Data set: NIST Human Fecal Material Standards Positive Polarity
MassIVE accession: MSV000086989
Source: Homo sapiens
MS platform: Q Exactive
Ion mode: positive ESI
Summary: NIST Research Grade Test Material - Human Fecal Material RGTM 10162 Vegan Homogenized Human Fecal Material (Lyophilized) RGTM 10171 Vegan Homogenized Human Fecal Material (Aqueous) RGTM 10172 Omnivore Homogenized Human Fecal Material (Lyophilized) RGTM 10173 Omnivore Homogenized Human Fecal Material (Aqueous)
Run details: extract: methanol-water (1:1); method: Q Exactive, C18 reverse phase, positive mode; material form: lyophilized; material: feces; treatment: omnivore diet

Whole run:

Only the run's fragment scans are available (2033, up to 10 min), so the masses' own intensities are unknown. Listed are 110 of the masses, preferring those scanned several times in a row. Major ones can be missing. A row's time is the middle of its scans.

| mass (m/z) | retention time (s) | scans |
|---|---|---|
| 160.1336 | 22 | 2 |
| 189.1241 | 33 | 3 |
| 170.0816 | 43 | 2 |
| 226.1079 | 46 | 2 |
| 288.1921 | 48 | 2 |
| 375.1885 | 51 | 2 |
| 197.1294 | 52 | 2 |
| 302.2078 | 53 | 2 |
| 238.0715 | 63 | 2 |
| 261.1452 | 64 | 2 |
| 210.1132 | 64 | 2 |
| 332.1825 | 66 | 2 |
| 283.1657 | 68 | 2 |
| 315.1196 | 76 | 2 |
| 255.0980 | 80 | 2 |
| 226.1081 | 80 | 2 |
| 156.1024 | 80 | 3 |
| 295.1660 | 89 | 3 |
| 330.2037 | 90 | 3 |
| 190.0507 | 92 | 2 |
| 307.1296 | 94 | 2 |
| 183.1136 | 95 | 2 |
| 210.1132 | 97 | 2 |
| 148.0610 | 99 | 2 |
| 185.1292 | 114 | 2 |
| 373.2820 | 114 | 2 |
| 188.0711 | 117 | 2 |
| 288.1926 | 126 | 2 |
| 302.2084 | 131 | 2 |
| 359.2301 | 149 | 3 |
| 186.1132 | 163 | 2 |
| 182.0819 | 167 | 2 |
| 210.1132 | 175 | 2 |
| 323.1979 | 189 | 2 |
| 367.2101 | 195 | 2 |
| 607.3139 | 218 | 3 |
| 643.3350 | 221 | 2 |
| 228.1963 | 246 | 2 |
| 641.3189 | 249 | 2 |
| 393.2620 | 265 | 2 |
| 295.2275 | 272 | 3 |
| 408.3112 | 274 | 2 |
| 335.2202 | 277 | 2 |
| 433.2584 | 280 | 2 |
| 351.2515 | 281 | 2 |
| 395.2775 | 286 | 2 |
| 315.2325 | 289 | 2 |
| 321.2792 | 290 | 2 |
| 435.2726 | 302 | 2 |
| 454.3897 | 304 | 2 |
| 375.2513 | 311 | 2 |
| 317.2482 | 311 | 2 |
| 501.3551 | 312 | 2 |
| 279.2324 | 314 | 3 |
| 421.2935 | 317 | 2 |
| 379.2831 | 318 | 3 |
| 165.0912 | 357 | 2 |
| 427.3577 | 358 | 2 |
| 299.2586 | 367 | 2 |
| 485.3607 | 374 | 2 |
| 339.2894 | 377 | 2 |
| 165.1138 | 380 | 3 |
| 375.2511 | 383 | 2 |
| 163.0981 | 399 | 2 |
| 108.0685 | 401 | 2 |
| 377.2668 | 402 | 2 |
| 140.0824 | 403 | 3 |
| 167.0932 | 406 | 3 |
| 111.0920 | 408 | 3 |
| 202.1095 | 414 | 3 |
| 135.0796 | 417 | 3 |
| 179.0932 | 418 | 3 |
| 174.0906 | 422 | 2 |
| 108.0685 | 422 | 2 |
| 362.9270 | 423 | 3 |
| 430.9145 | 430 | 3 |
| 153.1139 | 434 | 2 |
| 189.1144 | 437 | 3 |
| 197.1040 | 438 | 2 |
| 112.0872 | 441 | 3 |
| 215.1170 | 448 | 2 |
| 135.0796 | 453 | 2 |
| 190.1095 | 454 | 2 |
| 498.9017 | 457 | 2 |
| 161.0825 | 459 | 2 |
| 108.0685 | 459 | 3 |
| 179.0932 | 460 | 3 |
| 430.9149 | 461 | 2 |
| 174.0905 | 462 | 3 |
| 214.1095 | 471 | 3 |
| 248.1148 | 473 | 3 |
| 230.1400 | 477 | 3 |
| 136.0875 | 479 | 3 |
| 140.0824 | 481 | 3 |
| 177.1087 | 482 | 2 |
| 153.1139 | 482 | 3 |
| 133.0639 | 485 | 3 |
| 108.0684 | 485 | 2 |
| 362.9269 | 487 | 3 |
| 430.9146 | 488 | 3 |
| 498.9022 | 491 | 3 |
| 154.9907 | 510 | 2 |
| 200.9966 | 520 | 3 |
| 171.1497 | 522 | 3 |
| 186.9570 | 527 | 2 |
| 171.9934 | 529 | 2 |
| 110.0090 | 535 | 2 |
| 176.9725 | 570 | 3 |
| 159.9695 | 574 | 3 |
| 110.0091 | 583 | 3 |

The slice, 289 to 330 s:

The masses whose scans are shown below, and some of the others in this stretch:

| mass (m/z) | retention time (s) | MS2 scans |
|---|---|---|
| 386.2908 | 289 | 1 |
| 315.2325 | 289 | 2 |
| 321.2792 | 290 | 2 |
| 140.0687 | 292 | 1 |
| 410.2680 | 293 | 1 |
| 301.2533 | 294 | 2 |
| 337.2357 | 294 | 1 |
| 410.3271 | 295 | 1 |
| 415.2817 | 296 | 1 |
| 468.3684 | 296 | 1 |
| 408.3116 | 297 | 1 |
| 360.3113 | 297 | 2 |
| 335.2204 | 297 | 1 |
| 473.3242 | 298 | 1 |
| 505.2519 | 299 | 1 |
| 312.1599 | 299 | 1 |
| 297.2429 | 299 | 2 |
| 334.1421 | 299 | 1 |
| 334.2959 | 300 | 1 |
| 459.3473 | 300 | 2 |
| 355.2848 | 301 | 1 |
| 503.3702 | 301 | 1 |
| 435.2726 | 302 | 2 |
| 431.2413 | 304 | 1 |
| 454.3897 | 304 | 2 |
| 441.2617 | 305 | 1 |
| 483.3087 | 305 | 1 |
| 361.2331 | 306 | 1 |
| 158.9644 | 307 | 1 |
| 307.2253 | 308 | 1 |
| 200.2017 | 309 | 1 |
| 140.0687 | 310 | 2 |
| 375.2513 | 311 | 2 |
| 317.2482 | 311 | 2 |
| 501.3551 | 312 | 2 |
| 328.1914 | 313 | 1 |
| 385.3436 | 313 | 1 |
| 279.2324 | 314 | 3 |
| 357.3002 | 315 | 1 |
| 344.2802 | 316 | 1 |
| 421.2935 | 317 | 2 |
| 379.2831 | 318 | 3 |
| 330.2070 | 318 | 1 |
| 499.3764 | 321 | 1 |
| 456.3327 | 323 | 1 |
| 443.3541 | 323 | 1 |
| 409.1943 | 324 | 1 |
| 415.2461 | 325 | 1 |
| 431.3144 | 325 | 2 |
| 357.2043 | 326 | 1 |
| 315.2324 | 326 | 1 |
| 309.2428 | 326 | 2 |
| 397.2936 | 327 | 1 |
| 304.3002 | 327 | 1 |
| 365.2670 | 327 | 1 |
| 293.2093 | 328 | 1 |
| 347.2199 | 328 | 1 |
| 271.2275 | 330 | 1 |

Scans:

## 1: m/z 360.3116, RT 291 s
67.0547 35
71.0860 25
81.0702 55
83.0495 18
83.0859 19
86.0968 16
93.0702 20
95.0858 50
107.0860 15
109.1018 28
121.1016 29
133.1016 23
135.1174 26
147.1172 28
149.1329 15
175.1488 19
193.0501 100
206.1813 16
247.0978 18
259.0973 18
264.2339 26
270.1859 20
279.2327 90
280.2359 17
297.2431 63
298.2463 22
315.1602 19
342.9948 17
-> Ion formula probably C20H42NO4+.
Peak formulas, by exact mass:
- 67.0547 = C5H7+
- 71.0860 = C5H11+
- 81.0702 = C6H9+
- 83.0495 = C5H7O+
- 83.0859 = C6H11+
- 93.0702 = C7H9+
- 95.0858 = C7H11+
- 107.0860 = C8H11+
- 109.1018 = C8H13+
- 121.1016 = C9H13+
- 133.1016 = C10H13+
- 135.1174 = C10H15+
- 147.1172 = C11H15+
- 149.1329 = C11H17+
- 175.1488 = C13H19+
- 264.2339 = C17H30NO+
- 279.2327 = C18H31O2+
- 297.2431 = C18H33O3+

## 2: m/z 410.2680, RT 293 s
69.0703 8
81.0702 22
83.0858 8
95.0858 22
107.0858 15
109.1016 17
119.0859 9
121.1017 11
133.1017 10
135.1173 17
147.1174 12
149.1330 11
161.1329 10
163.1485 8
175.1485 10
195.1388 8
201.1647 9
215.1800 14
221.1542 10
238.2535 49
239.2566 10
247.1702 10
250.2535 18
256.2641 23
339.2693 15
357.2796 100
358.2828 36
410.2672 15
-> Ion formula probably C19H41NO6P+. A better scan would help confirm this.
Peak formulas, by exact mass:
- 69.0703 = C5H9+
- 81.0702 = C6H9+
- 83.0858 = C6H11+
- 95.0858 = C7H11+
- 107.0858 = C8H11+
- 109.1016 = C8H13+
- 119.0859 = C9H11+
- 121.1017 = C9H13+
- 133.1017 = C10H13+
- 135.1173 = C10H15+
- 147.1174 = C11H15+
- 149.1330 = C11H17+
- 161.1329 = C12H17+
- 163.1485 = C12H19+
- 175.1485 = C13H19+
- 195.1388 = C12H19O2+
- 201.1647 = C15H21+
- 215.1800 = C16H23+
- 221.1542 = C14H21O2+
- 238.2535 = C16H32N+ (C3H9O6P lost)
- 247.1702 = C16H23O2+
- 250.2535 = C17H32N+
- 256.2641 = C16H34NO+ (C3H7O5P lost)
- 410.2672 = C19H41NO6P+ (precursor)

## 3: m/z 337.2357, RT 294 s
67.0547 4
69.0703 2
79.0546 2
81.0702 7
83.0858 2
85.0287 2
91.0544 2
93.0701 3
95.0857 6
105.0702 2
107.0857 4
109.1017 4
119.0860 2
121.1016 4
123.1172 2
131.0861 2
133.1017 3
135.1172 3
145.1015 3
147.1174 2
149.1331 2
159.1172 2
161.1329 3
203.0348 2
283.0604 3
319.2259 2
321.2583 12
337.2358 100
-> Ion formula probably C18H34NaO4+. Another ion of the same compound would help confirm this.
Peak formulas, by exact mass:
- 67.0547 = C5H7+
- 69.0703 = C5H9+
- 79.0546 = C6H7+
- 81.0702 = C6H9+
- 83.0858 = C6H11+
- 85.0287 = C4H5O2+
- 91.0544 = C7H7+
- 93.0701 = C7H9+
- 95.0857 = C7H11+
- 105.0702 = C8H9+
- 107.0857 = C8H11+
- 109.1017 = C8H13+
- 119.0860 = C9H11+
- 121.1016 = C9H13+
- 123.1172 = C9H15+
- 131.0861 = C10H11+
- 133.1017 = C10H13+
- 135.1172 = C10H15+
- 145.1015 = C11H13+
- 147.1174 = C11H15+
- 149.1331 = C11H17+
- 159.1172 = C12H15+
- 161.1329 = C12H17+
- 319.2259 = C18H32NaO3+ (H2O lost)
- 337.2358 = C18H34NaO4+ (precursor)

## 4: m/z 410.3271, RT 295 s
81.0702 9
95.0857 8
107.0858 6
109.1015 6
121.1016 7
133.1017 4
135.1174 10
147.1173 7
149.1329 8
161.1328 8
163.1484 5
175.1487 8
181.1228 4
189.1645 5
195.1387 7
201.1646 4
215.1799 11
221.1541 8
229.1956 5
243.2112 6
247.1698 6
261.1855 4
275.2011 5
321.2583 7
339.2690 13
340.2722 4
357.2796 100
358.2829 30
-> Deoxycholic acid, C24H40O4, [M+NH4]+, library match (level 2). SMILES CC(CCC(=O)O)C1CCC2C3CCC4CC(O)CCC4(C)C3CC(O)C12C Alternative with the same formula: ChenoDeoxyCholic acid (CC(CCC(=O)O)C1CCC2C3C(O)CC4CC(O)CCC4(C)C3CCC12C). Class: Steroids and steroid derivatives.
Peak formulas, by exact mass:
- 81.0702 = C6H9+
- 95.0857 = C7H11+
- 107.0858 = C8H11+
- 109.1015 = C8H13+
- 121.1016 = C9H13+
- 133.1017 = C10H13+
- 135.1174 = C10H15+
- 147.1173 = C11H15+
- 149.1329 = C11H17+
- 161.1328 = C12H17+
- 163.1484 = C12H19+
- 175.1487 = C13H19+
- 181.1228 = C11H17O2+
- 189.1645 = C14H21+
- 195.1387 = C12H19O2+
- 201.1646 = C15H21+
- 215.1799 = C16H23+
- 221.1541 = C14H21O2+ (C10H23NO2 lost)
- 321.2583 = C24H33+
- 339.2690 = C24H35O+
- 357.2796 = C24H37O2+ (2 H2O + NH3 lost)

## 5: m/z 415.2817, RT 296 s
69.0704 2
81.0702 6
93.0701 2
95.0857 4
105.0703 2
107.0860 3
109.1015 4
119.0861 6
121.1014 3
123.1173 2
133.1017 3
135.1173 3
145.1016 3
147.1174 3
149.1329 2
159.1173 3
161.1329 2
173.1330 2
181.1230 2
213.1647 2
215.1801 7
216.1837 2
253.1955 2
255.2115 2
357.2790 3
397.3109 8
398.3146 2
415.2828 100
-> Comes out with scan 4, and the two masses fit one molecule, C24H40O4, as [M+NH4]+ there and [M+Na]+ here. So this ion is probably C24H40NaO4+.
Peak formulas, by exact mass:
- 69.0704 = C5H9+
- 81.0702 = C6H9+
- 93.0701 = C7H9+
- 95.0857 = C7H11+
- 105.0703 = C8H9+
- 107.0860 = C8H11+
- 109.1015 = C8H13+
- 119.0861 = C9H11+
- 121.1014 = C9H13+
- 123.1173 = C9H15+
- 133.1017 = C10H13+
- 135.1173 = C10H15+
- 145.1016 = C11H13+
- 147.1174 = C11H15+
- 149.1329 = C11H17+
- 159.1173 = C12H15+
- 161.1329 = C12H17+
- 173.1330 = C13H17+
- 181.1230 = C11H17O2+
- 213.1647 = C16H21+
- 215.1801 = C16H23+
- 255.2115 = C19H27+
- 357.2790 = C24H37O2+
- 415.2828 = C24H40NaO4+ (precursor)

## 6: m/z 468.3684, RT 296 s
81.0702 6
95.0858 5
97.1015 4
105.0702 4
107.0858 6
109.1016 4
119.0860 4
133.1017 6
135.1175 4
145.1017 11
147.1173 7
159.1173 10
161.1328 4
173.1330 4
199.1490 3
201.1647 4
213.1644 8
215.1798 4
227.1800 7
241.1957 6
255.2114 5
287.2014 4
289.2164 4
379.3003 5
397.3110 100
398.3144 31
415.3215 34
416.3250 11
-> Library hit: trihydroxycholestanoic acid; C27H46O5; [M+NH4]+; CC(CCCC(C)C1CCC2C3C(O)CC4CC(O)CCC4(C)C3CC(O)C12C)C(=O)O. Belongs to Lipids and lipid-like molecules / Steroids and steroid derivatives.
Peak formulas, by exact mass:
- 81.0702 = C6H9+
- 95.0858 = C7H11+
- 97.1015 = C7H13+
- 105.0702 = C8H9+
- 107.0858 = C8H11+
- 109.1016 = C8H13+
- 119.0860 = C9H11+
- 133.1017 = C10H13+
- 135.1175 = C10H15+
- 145.1017 = C11H13+
- 147.1173 = C11H15+
- 159.1173 = C12H15+
- 161.1328 = C12H17+
- 173.1330 = C13H17+
- 199.1490 = C15H19+
- 201.1647 = C15H21+
- 213.1644 = C16H21+
- 215.1798 = C16H23+
- 227.1800 = C17H23+
- 241.1957 = C18H25+
- 255.2114 = C19H27+
- 379.3003 = C27H39O+
- 397.3110 = C27H41O2+
- 415.3215 = C27H43O3+ (2 H2O + NH3 lost)

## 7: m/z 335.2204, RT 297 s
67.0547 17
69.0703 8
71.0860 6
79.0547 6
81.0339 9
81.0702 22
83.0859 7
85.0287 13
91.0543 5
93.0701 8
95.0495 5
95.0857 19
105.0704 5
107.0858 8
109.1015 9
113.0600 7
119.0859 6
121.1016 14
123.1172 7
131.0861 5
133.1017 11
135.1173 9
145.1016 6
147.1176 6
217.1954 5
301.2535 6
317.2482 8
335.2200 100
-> C18H32NaO4+; most likely C18H32O4 as [M+Na]+. No structure assigned.
Peak formulas, by exact mass:
- 67.0547 = C5H7+
- 69.0703 = C5H9+
- 71.0860 = C5H11+
- 79.0547 = C6H7+
- 81.0339 = C5H5O+
- 81.0702 = C6H9+
- 83.0859 = C6H11+
- 85.0287 = C4H5O2+
- 91.0543 = C7H7+
- 93.0701 = C7H9+
- 95.0495 = C6H7O+
- 95.0857 = C7H11+
- 105.0704 = C8H9+
- 107.0858 = C8H11+
- 109.1015 = C8H13+
- 113.0600 = C6H9O2+
- 119.0859 = C9H11+
- 121.1016 = C9H13+
- 123.1172 = C9H15+
- 131.0861 = C10H11+
- 133.1017 = C10H13+
- 135.1173 = C10H15+
- 145.1016 = C11H13+
- 147.1176 = C11H15+
- 217.1954 = C16H25+
- 335.2200 = C18H32NaO4+ (precursor)

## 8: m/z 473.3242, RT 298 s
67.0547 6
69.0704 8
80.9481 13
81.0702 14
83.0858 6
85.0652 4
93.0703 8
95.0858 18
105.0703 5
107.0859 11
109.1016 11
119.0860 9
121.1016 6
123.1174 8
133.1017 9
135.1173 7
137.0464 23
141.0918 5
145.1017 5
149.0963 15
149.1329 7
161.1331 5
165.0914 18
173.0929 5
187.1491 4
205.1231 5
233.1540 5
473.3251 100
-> Elutes with scan 6, and the two masses fit one molecule, C27H46O5, as [M+NH4]+ there and [M+Na]+ here. That would make the ion C27H46NaO5+.
Peak formulas, by exact mass:
- 67.0547 = C5H7+
- 69.0704 = C5H9+
- 81.0702 = C6H9+
- 83.0858 = C6H11+
- 85.0652 = C5H9O+
- 93.0703 = C7H9+
- 95.0858 = C7H11+
- 105.0703 = C8H9+
- 107.0859 = C8H11+
- 109.1016 = C8H13+
- 119.0860 = C9H11+
- 121.1016 = C9H13+
- 123.1174 = C9H15+
- 133.1017 = C10H13+
- 135.1173 = C10H15+
- 141.0918 = C8H13O2+
- 145.1017 = C11H13+
- 149.0963 = C10H13O+
- 149.1329 = C11H17+
- 161.1331 = C12H17+
- 165.0914 = C10H13O2+
- 187.1491 = C14H19+
- 205.1231 = C13H17O2+
- 233.1540 = C15H21O2+
- 473.3251 = C27H46NaO5+ (precursor)

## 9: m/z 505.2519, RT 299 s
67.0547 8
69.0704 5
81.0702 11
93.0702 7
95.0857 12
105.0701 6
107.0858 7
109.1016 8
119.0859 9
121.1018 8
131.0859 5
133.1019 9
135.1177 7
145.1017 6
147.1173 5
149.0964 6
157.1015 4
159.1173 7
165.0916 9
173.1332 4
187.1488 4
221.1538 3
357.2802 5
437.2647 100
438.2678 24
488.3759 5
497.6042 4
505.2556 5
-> Low-mass fragments fit 165.0916 C10H13O2+, 159.1173 C12H15+, 149.0964 C10H13O+, 145.1017 C11H13+, 135.1177 C10H15+, 133.1019 C10H13+, 121.1018 C9H13+, 119.0859 C9H11+, 109.1016 C8H13+, 107.0858 C8H11+, 105.0701 C8H9+, 95.0857 C7H11+, 93.0702 C7H9+, 81.0702 C6H9+, 69.0704 C5H9+, 67.0547 C5H7+.

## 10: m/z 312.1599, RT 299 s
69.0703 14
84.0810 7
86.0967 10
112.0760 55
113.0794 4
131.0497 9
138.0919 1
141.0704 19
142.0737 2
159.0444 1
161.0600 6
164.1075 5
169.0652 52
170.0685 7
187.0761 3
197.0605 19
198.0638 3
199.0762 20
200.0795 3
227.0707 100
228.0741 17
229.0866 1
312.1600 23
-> Likely Piperettine, O=C(C=CC=CC=Cc1ccc2c(c1)OCO2)N1CCCCC1 (C19H21NO3, [M+H]+). Likely class: Benzodioxoles.
Peak formulas, by exact mass:
- 69.0703 = C5H9+
- 84.0810 = C5H10N+ tetrahydropyridinium (piperidine type)
- 86.0967 = C5H12N+
- 112.0760 = C6H10NO+
- 131.0497 = C9H7O+ (C10H15NO2 lost)
- 141.0704 = C11H9+ (C8H13NO3 lost)
- 161.0600 = C10H9O2+ (C9H13NO lost)
- 164.1075 = C10H14NO+ (C9H8O2 lost)
- 169.0652 = C12H9O+ (C7H13NO2 lost)
- 197.0605 = C13H9O2+ (C6H13NO lost)
- 199.0762 = C13H11O2+ (C6H11NO lost)
- 227.0707 = C14H11O3+ (C5H11N lost)
- 312.1600 = C19H22NO3+ (precursor)
Chance of each structure for C19H21NO3 [M+H]+:
- Piperettine, O=C(C=CC=CC=Cc1ccc2c(c1)OCO2)N1CCCCC1: 0.72
- none of these: 0.28

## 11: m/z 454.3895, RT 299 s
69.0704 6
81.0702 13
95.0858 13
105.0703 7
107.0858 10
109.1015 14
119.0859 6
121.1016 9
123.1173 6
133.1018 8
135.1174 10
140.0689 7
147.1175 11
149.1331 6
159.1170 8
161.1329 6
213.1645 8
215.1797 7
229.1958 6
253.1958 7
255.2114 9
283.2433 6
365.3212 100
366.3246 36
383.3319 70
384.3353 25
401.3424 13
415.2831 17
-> C27H52NO4+; most likely C27H48O4 as [M+NH4]+. No structure assigned. Likely class: Steroids and steroid derivatives.
Peak formulas, by exact mass:
- 69.0704 = C5H9+
- 81.0702 = C6H9+
- 95.0858 = C7H11+
- 105.0703 = C8H9+
- 107.0858 = C8H11+
- 109.1015 = C8H13+
- 119.0859 = C9H11+
- 121.1016 = C9H13+
- 123.1173 = C9H15+
- 133.1018 = C10H13+
- 135.1174 = C10H15+
- 147.1175 = C11H15+
- 149.1331 = C11H17+
- 159.1170 = C12H15+
- 161.1329 = C12H17+
- 213.1645 = C16H21+
- 215.1797 = C16H23+
- 229.1958 = C17H25+
- 365.3212 = C27H41+
- 383.3319 = C27H43O+
- 401.3424 = C27H45O2+ (2 H2O + NH3 lost)
Chance of each structure for C27H48O4 [M+NH4]+:
- Cholestane-3,7,12,25-tetrol, CC(CCCC(C)(C)O)C1CCC2C3C(O)CC4CC(O)CCC4(C)C3CC(O)C12C: 0.11
- 5beta-cholestane-3alpha,7alpha,12alpha,26-tetrol, CC(CO)CCCC(C)C1CCC2C3C(O)CC4CC(O)CCC4(C)C3CC(O)C12C: 0.08
- 5beta-cholestane-3alpha,7alpha,12alpha,24-tetrol, CC(C)C(O)CCC(C)C1CCC2C3C(O)CC4CC(O)CCC4(C)C3CC(O)C12C: 0.05
- 5beta-Cholestane-3alpha,7alpha,12alpha,23-tetrol, CC(C)CC(O)CC(C)C1CCC2C3C(O)CC4CC(O)CCC4(C)C3CC(O)C12C: 0.03
- none of these: 0.73

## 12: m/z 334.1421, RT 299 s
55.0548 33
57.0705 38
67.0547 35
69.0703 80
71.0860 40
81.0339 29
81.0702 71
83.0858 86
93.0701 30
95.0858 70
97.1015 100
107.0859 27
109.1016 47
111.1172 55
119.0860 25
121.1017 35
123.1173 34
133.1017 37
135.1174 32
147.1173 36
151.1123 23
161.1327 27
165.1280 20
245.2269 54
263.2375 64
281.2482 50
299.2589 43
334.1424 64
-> Elutes with scan 10, and the two masses fit one molecule, C19H21NO3, as [M+H]+ there and [M+Na]+ here. Without that clue: Low-mass fragments fit 165.1280 C11H17O+, 161.1327 C12H17+, 151.1123 C10H15O+, 147.1173 C11H15+, 135.1174 C10H15+, 133.1017 C10H13+, 123.1173 C9H15+, 121.1017 C9H13+, 119.0860 C9H11+, 111.1172 C8H15+, 109.1016 C8H13+, 107.0859 C8H11+, 97.1015 C7H13+, 95.0858 C7H11+, 93.0701 C7H9+, 83.0858 C6H11+, 81.0702 C6H9+, 81.0339 C5H5O+, 71.0860 C5H11+, 69.0703 C5H9+, 67.0547 C5H7+, 57.0705 C4H9+, 55.0548 C4H7+.

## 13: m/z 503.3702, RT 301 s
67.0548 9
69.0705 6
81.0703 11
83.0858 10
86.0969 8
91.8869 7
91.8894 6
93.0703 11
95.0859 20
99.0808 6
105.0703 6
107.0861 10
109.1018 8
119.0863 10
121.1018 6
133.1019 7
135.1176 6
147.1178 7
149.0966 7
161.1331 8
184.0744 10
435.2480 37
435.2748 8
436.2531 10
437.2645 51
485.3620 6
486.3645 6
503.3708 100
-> Low-mass fragments fit 161.1331 C12H17+, 149.0966 C10H13O+, 147.1178 C11H15+, 135.1176 C10H15+, 133.1019 C10H13+, 121.1018 C9H13+, 119.0863 C9H11+, 109.1018 C8H13+, 107.0861 C8H11+, 105.0703 C8H9+, 99.0808 C6H11O+, 95.0859 C7H11+, 93.0703 C7H9+, 86.0969 C5H12N+, 83.0858 C6H11+, 81.0703 C6H9+, 69.0705 C5H9+, 67.0548 C5H7+.

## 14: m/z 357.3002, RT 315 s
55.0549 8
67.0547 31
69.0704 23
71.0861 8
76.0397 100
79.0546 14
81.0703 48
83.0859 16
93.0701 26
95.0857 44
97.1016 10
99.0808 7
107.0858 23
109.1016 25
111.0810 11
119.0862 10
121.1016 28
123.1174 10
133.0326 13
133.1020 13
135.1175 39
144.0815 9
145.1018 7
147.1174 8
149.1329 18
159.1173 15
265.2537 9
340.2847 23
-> The ion is C21H41O4+. Likely class: Glycerolipids.
Peak formulas, by exact mass:
- 55.0549 = C4H7+
- 67.0547 = C5H7+
- 69.0704 = C5H9+
- 71.0861 = C5H11+
- 79.0546 = C6H7+
- 81.0703 = C6H9+
- 83.0859 = C6H11+
- 93.0701 = C7H9+
- 95.0857 = C7H11+
- 97.1016 = C7H13+
- 99.0808 = C6H11O+
- 107.0858 = C8H11+
- 109.1016 = C8H13+
- 111.0810 = C7H11O+
- 119.0862 = C9H11+
- 121.1016 = C9H13+
- 123.1174 = C9H15+
- 133.1020 = C10H13+
- 135.1175 = C10H15+
- 145.1018 = C11H13+
- 147.1174 = C11H15+
- 149.1329 = C11H17+
- 159.1173 = C12H15+
- 265.2537 = C18H33O+ (C3H8O3 lost)

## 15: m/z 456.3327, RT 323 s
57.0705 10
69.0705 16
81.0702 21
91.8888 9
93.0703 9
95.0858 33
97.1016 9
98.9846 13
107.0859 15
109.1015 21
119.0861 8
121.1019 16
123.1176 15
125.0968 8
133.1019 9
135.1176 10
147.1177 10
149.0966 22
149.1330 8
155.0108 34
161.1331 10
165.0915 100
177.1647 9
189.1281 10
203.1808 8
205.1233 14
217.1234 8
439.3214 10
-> Ion formula probably C25H46NO6+. This spectrum alone may not be enough to confirm it.
Peak formulas, by exact mass:
- 57.0705 = C4H9+
- 69.0705 = C5H9+
- 81.0702 = C6H9+
- 93.0703 = C7H9+
- 95.0858 = C7H11+
- 97.1016 = C7H13+
- 107.0859 = C8H11+
- 109.1015 = C8H13+
- 119.0861 = C9H11+
- 121.1019 = C9H13+
- 123.1176 = C9H15+
- 125.0968 = C8H13O+
- 133.1019 = C10H13+
- 135.1176 = C10H15+
- 147.1177 = C11H15+
- 149.0966 = C10H13O+
- 149.1330 = C11H17+
- 161.1331 = C12H17+
- 165.0915 = C10H13O2+
- 177.1647 = C13H21+
- 189.1281 = C13H17O+
- 203.1808 = C15H23+
- 205.1233 = C13H17O2+
- 217.1234 = C14H17O2+

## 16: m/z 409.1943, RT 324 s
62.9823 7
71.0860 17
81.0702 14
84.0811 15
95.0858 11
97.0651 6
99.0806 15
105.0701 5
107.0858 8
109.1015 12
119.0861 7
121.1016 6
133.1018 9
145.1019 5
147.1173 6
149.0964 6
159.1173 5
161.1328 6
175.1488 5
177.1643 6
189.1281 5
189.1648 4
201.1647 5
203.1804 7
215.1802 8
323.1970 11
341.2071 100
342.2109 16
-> Low-mass fragments fit 161.1328 C12H17+, 159.1173 C12H15+, 149.0964 C10H13O+, 147.1173 C11H15+, 145.1019 C11H13+, 133.1018 C10H13+, 121.1016 C9H13+, 119.0861 C9H11+, 109.1015 C8H13+, 107.0858 C8H11+, 105.0701 C8H9+, 99.0806 C6H11O+, 97.0651 C6H9O+, 95.0858 C7H11+, 84.0811 C5H10N+, 81.0702 C6H9+, 71.0860 C5H11+.

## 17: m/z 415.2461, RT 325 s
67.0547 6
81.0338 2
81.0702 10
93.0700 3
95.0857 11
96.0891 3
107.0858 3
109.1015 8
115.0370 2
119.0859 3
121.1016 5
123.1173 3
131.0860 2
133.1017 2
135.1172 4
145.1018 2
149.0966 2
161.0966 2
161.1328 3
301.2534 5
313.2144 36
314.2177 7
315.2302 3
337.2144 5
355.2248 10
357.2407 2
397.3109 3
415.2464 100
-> C23H36NaO5+; most likely C23H36O5 as [M+Na]+. No structure assigned.
Peak formulas, by exact mass:
- 67.0547 = C5H7+
- 81.0338 = C5H5O+
- 81.0702 = C6H9+
- 93.0700 = C7H9+
- 95.0857 = C7H11+
- 107.0858 = C8H11+
- 109.1015 = C8H13+
- 115.0370 = C3H8NaO3+
- 119.0859 = C9H11+
- 121.1016 = C9H13+
- 123.1173 = C9H15+
- 131.0860 = C10H11+
- 133.1017 = C10H13+
- 135.1172 = C10H15+
- 145.1018 = C11H13+
- 149.0966 = C10H13O+
- 161.0966 = C11H13O+
- 161.1328 = C12H17+
- 301.2534 = C21H33O+ (C2H3NaO4 lost)
- 313.2144 = C19H30NaO2+ (C4H6O3 lost)
- 315.2302 = C19H32NaO2+ (C4H4O3 lost)
- 337.2144 = C21H30NaO2+ (C2H6O3 lost)
- 355.2248 = C21H32NaO3+ (C2H4O2 lost)
- 357.2407 = C21H34NaO3+ (C2H2O2 lost)
- 415.2464 = C23H36NaO5+ (precursor)

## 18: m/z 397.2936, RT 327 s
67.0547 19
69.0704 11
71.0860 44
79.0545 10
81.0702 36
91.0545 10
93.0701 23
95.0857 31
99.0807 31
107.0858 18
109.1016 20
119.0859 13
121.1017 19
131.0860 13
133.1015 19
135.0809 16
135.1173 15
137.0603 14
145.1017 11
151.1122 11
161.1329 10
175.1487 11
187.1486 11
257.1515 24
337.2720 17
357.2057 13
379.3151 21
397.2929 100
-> Losses from the precursor: C2H4O2 to 337.2720. Low-mass fragments fit 161.1329 C12H17+, 151.1122 C10H15O+, 145.1017 C11H13+, 137.0603 C8H9O2+, 135.1173 C10H15+, 135.0809 C9H11O+, 133.1015 C10H13+, 131.0860 C10H11+, 121.1017 C9H13+, 119.0859 C9H11+, 109.1016 C8H13+, 107.0858 C8H11+, 99.0807 C6H11O+, 95.0857 C7H11+, 93.0701 C7H9+, 91.0545 C7H7+, 81.0702 C6H9+, 79.0545 C6H7+, 71.0860 C5H11+, 69.0704 C5H9+, 67.0547 C5H7+.

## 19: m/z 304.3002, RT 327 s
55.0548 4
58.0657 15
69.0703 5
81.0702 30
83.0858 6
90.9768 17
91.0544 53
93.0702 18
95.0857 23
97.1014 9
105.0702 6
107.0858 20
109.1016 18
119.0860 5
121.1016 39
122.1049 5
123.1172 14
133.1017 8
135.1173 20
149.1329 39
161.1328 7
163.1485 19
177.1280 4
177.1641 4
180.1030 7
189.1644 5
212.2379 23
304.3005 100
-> The ion is C21H38N+. A better scan would help confirm this.
Peak formulas, by exact mass:
- 55.0548 = C4H7+
- 58.0657 = C3H8N+
- 69.0703 = C5H9+
- 81.0702 = C6H9+
- 83.0858 = C6H11+
- 91.0544 = C7H7+
- 93.0702 = C7H9+
- 95.0857 = C7H11+
- 97.1014 = C7H13+
- 105.0702 = C8H9+ (C13H29N lost)
- 107.0858 = C8H11+ (C13H27N lost)
- 109.1016 = C8H13+ (C13H25N lost)
- 119.0860 = C9H11+ (C12H27N lost)
- 121.1016 = C9H13+ (C12H25N lost)
- 123.1172 = C9H15+ (C12H23N lost)
- 133.1017 = C10H13+ (C11H25N lost)
- 135.1173 = C10H15+ (C11H23N lost)
- 149.1329 = C11H17+ (C10H21N lost)
- 161.1328 = C12H17+ (C9H21N lost)
- 163.1485 = C12H19+ (C9H19N lost)
- 177.1641 = C13H21+ (C8H17N lost)
- 189.1644 = C14H21+ (C7H17N lost)
- 212.2379 = C14H30N+ (C7H8 lost)
- 304.3005 = C21H38N+ (precursor)

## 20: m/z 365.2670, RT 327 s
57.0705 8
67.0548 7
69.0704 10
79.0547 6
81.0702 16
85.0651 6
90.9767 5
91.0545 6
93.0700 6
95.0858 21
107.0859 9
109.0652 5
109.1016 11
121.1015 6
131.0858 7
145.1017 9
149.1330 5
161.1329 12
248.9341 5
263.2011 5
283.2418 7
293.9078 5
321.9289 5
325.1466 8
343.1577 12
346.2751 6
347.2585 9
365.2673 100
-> Ion formula probably C20H38NaO4+.
Peak formulas, by exact mass:
- 57.0705 = C4H9+
- 67.0548 = C5H7+
- 69.0704 = C5H9+
- 79.0547 = C6H7+
- 81.0702 = C6H9+
- 85.0651 = C5H9O+
- 91.0545 = C7H7+
- 93.0700 = C7H9+
- 95.0858 = C7H11+
- 107.0859 = C8H11+
- 109.0652 = C7H9O+
- 109.1016 = C8H13+
- 121.1015 = C9H13+
- 131.0858 = C10H11+
- 145.1017 = C11H13+
- 149.1330 = C11H17+
- 161.1329 = C12H17+
- 263.2011 = C17H27O2+
- 365.2673 = C20H38NaO4+ (precursor)

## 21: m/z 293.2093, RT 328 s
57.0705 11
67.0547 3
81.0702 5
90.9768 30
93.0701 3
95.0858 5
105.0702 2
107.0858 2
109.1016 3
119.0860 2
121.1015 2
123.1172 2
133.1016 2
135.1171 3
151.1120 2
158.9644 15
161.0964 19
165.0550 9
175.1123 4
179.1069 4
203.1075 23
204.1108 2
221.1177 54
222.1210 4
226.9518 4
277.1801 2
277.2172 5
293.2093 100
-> The ion is C16H30NaO3+. Another ion of the same compound would help confirm this.

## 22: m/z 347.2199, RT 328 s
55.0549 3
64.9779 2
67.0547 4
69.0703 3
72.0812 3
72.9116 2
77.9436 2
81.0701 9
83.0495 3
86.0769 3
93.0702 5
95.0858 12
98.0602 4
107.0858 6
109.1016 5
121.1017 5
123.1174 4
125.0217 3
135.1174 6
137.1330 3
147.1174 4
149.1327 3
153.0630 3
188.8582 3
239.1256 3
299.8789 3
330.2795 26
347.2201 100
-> The ion is C19H32NaO4+. Another ion of the same compound would help confirm this.
Peak formulas, by exact mass:
- 55.0549 = C4H7+
- 67.0547 = C5H7+
- 69.0703 = C5H9+
- 81.0701 = C6H9+
- 83.0495 = C5H7O+
- 93.0702 = C7H9+
- 95.0858 = C7H11+
- 107.0858 = C8H11+
- 109.1016 = C8H13+
- 121.1017 = C9H13+
- 123.1174 = C9H15+
- 125.0217 = C4H6NaO3+
- 135.1174 = C10H15+
- 137.1330 = C10H17+
- 147.1174 = C11H15+
- 149.1327 = C11H17+ (C8H15NaO4 lost)
- 239.1256 = C11H20NaO4+ (C8H12 lost)
- 347.2201 = C19H32NaO4+ (precursor)

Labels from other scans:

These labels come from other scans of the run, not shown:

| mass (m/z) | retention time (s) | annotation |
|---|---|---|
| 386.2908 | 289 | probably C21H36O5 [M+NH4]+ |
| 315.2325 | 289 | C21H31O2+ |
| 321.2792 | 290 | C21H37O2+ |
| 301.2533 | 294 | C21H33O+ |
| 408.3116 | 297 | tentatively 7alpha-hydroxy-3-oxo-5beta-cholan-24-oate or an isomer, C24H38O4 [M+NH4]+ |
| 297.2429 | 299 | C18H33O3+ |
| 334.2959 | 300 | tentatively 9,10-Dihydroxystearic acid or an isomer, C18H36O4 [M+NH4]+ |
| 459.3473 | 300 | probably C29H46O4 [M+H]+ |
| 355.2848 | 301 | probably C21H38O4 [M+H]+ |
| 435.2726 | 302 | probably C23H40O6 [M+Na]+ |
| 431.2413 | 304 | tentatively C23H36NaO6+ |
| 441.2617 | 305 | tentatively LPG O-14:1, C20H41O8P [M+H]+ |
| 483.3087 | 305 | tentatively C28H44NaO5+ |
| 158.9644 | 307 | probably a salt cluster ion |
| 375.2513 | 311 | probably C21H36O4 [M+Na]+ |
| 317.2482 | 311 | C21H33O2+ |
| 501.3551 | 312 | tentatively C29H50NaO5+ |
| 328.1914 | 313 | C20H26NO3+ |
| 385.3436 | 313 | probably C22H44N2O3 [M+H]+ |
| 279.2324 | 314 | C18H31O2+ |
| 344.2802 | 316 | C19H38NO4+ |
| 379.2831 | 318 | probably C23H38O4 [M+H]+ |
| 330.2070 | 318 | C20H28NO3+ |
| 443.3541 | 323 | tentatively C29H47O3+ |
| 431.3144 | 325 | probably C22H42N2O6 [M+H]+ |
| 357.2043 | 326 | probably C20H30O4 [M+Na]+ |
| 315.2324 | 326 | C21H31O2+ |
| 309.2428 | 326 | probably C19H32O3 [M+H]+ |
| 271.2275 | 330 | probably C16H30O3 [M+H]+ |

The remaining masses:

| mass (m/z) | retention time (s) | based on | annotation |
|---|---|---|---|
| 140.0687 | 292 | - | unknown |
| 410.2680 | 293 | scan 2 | tentatively C19H41NO6P+ |
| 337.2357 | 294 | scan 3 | tentatively C18H34NaO4+ |
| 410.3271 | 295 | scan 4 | putatively Deoxycholic acid or an isomer, C24H40O4 [M+NH4]+ |
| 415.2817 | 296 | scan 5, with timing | probably [M+Na]+ of the molecule that gives 410.3271 (putatively Deoxycholic acid or an isomer) |
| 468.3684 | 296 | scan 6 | putatively trihydroxycholestanoic acid, C27H46O5 [M+NH4]+ |
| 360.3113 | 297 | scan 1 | tentatively C20H42NO4+ |
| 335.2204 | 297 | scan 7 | probably C18H32O4 [M+Na]+ |
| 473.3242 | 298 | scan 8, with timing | probably [M+Na]+ of the molecule that gives 468.3684 (putatively trihydroxycholestanoic acid) |
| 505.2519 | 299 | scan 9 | unknown |
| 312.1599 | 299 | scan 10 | likely Piperettine, C19H21NO3 [M+H]+ |
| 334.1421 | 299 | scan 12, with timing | probably [M+Na]+ of the molecule that gives 312.1599 (likely Piperettine) |
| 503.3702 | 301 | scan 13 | unknown |
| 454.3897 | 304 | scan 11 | probably C27H48O4 [M+NH4]+ |
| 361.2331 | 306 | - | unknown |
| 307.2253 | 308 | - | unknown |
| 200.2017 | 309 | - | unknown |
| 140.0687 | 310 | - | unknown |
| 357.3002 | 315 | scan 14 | C21H41O4+ |
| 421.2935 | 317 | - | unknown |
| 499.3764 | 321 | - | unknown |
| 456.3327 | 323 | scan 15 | tentatively C25H46NO6+ |
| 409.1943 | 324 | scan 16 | unknown |
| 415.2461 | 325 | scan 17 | probably C23H36O5 [M+Na]+ |
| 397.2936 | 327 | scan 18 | unknown |
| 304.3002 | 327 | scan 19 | probably C21H38N+ |
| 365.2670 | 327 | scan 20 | tentatively C20H38NaO4+ |
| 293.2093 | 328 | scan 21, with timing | probably [M+Na]+ of the molecule that gives 271.2275 (C16H30O3) |
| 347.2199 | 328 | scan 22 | probably C19H32NaO4+ |

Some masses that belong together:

- At 295 s, 2 masses probably come from one molecule, putatively Deoxycholic acid or an isomer (C24H40O4): 410.3271 [M+NH4]+ and 415.2817 [M+Na]+.
- At 296 s, 2 masses probably come from one molecule, putatively trihydroxycholestanoic acid (C27H46O5): 468.3684 [M+NH4]+ and 473.3242 [M+Na]+.
- At 299 s, 2 masses probably come from one molecule, likely Piperettine (C19H21NO3): 312.1599 [M+H]+ and 334.1421 [M+Na]+.
- At 330 s, 2 masses probably come from one molecule, C16H30O3: 271.2275 [M+H]+ and 293.2093 [M+Na]+.